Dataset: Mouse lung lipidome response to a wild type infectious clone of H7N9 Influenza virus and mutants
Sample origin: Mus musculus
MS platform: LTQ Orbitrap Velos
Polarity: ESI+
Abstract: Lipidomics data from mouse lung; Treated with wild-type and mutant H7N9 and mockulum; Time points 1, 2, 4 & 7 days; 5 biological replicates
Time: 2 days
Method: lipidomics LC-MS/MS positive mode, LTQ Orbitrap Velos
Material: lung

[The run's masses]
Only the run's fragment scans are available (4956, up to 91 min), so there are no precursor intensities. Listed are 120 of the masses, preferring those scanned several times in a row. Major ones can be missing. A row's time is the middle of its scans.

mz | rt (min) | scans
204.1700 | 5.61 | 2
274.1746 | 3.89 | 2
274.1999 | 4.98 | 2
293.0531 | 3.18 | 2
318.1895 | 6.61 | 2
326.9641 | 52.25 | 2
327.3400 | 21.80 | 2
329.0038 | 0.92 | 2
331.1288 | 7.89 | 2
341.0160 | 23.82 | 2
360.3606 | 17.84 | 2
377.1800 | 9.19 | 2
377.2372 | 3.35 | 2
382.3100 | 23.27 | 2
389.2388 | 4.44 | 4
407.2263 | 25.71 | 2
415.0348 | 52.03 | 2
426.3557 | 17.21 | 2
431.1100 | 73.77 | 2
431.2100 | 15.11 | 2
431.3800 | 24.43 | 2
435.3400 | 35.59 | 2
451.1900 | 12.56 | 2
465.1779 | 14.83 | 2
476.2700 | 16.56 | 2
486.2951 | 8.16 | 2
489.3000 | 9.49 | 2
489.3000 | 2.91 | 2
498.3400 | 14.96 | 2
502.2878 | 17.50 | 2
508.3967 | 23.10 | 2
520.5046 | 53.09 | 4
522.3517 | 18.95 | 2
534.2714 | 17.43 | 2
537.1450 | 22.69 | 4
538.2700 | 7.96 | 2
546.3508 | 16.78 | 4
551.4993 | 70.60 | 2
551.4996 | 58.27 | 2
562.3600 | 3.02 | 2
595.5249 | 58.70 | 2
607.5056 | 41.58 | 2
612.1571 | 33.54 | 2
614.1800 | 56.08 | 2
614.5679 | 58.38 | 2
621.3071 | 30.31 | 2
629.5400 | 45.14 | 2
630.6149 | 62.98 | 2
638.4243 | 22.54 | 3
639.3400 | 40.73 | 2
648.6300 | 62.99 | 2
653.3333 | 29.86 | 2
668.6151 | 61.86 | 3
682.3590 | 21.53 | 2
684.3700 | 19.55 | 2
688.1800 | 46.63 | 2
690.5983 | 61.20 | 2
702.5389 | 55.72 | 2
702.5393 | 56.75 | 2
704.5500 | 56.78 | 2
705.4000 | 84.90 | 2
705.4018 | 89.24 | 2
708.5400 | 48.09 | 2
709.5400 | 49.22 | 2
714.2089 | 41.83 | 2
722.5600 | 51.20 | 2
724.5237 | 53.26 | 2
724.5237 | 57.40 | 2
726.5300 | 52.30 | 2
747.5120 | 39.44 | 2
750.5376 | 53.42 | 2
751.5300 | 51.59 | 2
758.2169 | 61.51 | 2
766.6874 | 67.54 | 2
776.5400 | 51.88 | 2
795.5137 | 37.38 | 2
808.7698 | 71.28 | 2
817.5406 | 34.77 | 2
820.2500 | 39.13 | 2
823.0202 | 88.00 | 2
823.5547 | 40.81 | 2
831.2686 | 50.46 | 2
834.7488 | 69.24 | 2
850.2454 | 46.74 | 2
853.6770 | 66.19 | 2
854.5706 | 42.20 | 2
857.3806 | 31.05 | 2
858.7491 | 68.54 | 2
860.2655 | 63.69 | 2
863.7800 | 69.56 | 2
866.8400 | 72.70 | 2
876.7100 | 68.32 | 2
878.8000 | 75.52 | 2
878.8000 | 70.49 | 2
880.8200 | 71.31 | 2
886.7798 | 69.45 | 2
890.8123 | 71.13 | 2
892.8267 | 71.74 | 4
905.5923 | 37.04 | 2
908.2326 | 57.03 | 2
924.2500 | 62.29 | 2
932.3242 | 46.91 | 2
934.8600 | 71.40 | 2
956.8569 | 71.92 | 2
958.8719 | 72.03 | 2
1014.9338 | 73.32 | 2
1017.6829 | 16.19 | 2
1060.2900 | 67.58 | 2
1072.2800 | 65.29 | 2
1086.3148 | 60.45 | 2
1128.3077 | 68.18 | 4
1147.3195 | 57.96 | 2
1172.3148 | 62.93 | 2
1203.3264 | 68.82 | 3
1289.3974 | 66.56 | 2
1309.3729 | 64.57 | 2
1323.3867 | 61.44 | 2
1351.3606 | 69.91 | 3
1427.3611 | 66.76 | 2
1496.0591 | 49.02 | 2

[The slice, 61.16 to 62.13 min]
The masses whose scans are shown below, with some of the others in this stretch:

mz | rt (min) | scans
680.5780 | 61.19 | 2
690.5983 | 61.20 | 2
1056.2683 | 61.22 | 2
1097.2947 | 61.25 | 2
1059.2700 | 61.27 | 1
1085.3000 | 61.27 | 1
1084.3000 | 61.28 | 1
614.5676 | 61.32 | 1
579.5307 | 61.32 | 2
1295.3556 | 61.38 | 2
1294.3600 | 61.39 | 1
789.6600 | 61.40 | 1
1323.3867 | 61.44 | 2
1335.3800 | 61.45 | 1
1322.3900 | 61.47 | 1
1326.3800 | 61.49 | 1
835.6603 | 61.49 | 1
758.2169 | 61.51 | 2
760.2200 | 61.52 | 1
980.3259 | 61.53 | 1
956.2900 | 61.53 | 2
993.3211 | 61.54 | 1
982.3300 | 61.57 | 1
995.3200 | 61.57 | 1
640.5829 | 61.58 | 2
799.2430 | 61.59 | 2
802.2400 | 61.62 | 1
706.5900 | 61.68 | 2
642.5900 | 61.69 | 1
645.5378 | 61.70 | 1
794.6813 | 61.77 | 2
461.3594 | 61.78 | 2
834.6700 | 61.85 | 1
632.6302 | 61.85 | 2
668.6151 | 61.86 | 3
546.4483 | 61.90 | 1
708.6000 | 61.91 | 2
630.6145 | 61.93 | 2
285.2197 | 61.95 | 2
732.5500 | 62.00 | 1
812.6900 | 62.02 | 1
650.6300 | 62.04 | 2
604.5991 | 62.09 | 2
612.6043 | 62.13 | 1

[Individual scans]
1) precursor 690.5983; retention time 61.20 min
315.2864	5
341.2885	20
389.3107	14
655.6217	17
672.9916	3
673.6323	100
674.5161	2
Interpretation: Tentative composition C43H80NO5+. This scan alone may not settle the call. Some main peaks are unassigned, so the spectrum may be mixed.

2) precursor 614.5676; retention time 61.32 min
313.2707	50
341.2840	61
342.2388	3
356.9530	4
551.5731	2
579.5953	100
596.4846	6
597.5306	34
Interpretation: Composition C37H76NO5+; not identified further. This scan alone may not settle the call. Some main peaks are unassigned, so the spectrum may be mixed.

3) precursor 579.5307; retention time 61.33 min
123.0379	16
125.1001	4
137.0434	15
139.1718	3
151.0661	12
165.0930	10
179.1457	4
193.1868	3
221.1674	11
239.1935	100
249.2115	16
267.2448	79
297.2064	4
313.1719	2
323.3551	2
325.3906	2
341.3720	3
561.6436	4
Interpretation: Composition C37H71O4+; not identified further. This scan alone may not settle the call.

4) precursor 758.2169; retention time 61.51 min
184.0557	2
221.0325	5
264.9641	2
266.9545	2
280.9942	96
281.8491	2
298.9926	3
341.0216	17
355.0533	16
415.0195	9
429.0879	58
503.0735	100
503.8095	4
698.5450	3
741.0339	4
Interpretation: Reads as siloxane background ion. This scan alone may not settle the call.

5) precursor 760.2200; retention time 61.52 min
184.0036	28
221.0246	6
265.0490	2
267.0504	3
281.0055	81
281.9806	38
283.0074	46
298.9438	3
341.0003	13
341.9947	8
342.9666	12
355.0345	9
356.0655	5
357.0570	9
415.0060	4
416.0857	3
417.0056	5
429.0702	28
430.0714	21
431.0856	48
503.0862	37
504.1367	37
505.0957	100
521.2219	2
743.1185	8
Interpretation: Reads as siloxane background ion. This scan alone may not settle the call.

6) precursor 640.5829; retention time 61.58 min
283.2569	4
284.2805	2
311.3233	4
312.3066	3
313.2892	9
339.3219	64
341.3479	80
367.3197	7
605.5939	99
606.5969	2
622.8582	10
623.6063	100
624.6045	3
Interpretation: Tentative composition C39H78NO5+. Some main peaks are unassigned, so the spectrum may be mixed.

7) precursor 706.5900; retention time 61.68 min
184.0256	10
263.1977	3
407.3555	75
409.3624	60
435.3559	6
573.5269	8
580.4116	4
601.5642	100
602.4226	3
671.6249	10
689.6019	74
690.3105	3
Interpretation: Composition C43H80NO6+; not identified further. This scan alone may not settle the call.

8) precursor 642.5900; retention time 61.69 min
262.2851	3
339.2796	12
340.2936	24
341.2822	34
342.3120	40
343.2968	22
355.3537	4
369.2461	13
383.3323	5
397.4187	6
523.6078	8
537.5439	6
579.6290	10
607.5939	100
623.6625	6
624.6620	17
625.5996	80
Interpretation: Tentative composition C39H78NO5+. What was isolated is the M+2 isotope of that ion.

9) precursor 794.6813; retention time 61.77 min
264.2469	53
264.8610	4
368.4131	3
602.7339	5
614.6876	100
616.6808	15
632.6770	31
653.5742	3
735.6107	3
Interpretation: Composition C48H92NO7+; not identified further. This scan alone may not settle the call.

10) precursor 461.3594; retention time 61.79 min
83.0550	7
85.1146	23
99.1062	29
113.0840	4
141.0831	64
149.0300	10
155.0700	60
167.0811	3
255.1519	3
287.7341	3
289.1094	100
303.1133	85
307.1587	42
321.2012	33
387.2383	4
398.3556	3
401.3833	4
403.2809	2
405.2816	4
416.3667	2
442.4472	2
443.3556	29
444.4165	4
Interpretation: Composition C29H49O4+; not identified further. This scan alone may not settle the call. Some main peaks are unassigned, so the spectrum may be mixed.

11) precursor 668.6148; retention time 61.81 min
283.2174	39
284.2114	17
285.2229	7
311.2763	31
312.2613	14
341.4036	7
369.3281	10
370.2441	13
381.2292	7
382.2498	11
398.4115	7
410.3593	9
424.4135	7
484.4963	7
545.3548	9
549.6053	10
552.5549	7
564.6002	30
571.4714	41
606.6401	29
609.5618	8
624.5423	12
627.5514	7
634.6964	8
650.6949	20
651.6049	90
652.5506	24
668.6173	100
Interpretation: Tentative composition C41H82NO5+. Some main peaks are unassigned, so the spectrum may be mixed.

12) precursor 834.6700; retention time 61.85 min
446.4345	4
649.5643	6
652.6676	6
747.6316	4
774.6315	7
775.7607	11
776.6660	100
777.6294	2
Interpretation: Tentative composition C48H93NNaO8+. Another ion of the same compound would help confirm this.

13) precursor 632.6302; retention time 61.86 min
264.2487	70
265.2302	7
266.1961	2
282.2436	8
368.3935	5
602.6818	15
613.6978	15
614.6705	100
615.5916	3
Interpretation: Composition C42H82NO2+; not identified further. This scan alone may not settle the call. Some main peaks are unassigned, so the spectrum may be mixed.

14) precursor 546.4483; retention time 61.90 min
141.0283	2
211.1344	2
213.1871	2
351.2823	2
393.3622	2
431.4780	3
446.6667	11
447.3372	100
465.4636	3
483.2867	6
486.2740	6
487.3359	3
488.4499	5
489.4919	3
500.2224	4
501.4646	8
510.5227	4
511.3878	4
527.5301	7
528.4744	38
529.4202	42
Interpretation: Composition C34H60NO4+; not identified further. This scan alone may not settle the call.

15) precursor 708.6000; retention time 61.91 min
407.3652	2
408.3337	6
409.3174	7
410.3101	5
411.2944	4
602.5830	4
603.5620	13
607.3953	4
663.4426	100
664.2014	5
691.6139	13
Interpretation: Tentative composition C43H80NO6+. What was isolated is the M+2 isotope of that ion.

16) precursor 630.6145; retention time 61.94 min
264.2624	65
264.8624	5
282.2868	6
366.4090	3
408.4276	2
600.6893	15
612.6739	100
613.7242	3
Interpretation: Composition C42H80NO2+; not identified further. This scan alone may not settle the call. Some main peaks are unassigned, so the spectrum may be mixed.

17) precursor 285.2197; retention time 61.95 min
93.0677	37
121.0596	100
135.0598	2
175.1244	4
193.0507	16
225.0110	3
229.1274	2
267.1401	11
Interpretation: Tentative composition C20H29O+. Some main peaks are unassigned, so the spectrum may be mixed.

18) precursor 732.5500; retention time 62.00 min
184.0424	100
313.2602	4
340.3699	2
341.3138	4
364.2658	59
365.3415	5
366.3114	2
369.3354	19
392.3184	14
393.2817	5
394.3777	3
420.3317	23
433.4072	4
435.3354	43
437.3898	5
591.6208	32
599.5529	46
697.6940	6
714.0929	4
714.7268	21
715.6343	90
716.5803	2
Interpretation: Tentatively the lipid PA 37:2 (C40H75O8P, [M+NH4]+).

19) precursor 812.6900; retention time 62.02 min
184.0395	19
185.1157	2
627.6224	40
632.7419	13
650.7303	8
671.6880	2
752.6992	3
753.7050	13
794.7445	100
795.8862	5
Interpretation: Tentative composition C48H94NO8+. This scan alone may not settle the call. Some main peaks are unassigned, so the spectrum may be mixed.

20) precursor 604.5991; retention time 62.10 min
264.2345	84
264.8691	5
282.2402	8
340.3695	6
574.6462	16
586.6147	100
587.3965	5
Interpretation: Composition C40H78NO2+; not identified further. This scan alone may not settle the call. Some main peaks are unassigned, so the spectrum may be mixed.

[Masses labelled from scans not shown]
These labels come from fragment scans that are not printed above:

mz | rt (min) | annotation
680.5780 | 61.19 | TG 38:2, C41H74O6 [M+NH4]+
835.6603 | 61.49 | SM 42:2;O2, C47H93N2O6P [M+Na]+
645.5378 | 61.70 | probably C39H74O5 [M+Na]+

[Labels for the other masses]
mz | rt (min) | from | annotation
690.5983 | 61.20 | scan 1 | tentatively C43H80NO5+ (the spectrum may be mixed)
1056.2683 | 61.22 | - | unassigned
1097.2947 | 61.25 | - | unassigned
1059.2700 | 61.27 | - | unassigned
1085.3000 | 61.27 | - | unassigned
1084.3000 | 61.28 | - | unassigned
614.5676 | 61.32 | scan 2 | probably C37H76NO5+ (the spectrum may be mixed)
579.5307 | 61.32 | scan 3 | probably C37H71O4+
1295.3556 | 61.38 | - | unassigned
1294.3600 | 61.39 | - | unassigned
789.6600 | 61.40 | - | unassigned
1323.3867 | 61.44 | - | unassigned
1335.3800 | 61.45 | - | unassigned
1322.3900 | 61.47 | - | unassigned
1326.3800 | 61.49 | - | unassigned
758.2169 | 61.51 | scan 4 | probably a siloxane background ion
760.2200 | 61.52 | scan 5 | probably a siloxane background ion
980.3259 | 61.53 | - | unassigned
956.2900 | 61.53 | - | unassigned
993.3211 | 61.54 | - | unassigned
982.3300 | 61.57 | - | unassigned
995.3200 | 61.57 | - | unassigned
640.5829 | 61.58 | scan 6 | tentatively C39H78NO5+ (the spectrum may be mixed)
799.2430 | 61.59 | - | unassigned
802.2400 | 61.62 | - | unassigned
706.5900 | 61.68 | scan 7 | probably C43H80NO6+
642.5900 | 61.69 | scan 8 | perhaps an isotope peak of C39H78NO5+
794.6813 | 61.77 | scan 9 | probably C48H92NO7+
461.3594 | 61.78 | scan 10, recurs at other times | probably C29H49O4+ (the spectrum may be mixed) (perhaps background, or a peak's tail)
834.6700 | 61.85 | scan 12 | tentatively C48H93NNaO8+
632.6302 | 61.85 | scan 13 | probably C42H82NO2+ (the spectrum may be mixed)
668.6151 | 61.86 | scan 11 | tentatively C41H82NO5+ (the spectrum may be mixed)
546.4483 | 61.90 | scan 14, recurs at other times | probably C34H60NO4+ (perhaps background, or a peak's tail)
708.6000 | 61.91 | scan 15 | perhaps an isotope peak of C43H80NO6+
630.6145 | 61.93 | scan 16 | probably C42H80NO2+ (the spectrum may be mixed)
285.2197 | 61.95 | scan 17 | tentatively C20H29O+ (the spectrum may be mixed)
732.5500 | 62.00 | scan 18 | tentatively PA 37:2, C40H75O8P [M+NH4]+
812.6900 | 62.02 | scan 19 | tentatively C48H94NO8+ (the spectrum may be mixed)
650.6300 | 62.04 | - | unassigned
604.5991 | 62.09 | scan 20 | probably C40H78NO2+ (the spectrum may be mixed)
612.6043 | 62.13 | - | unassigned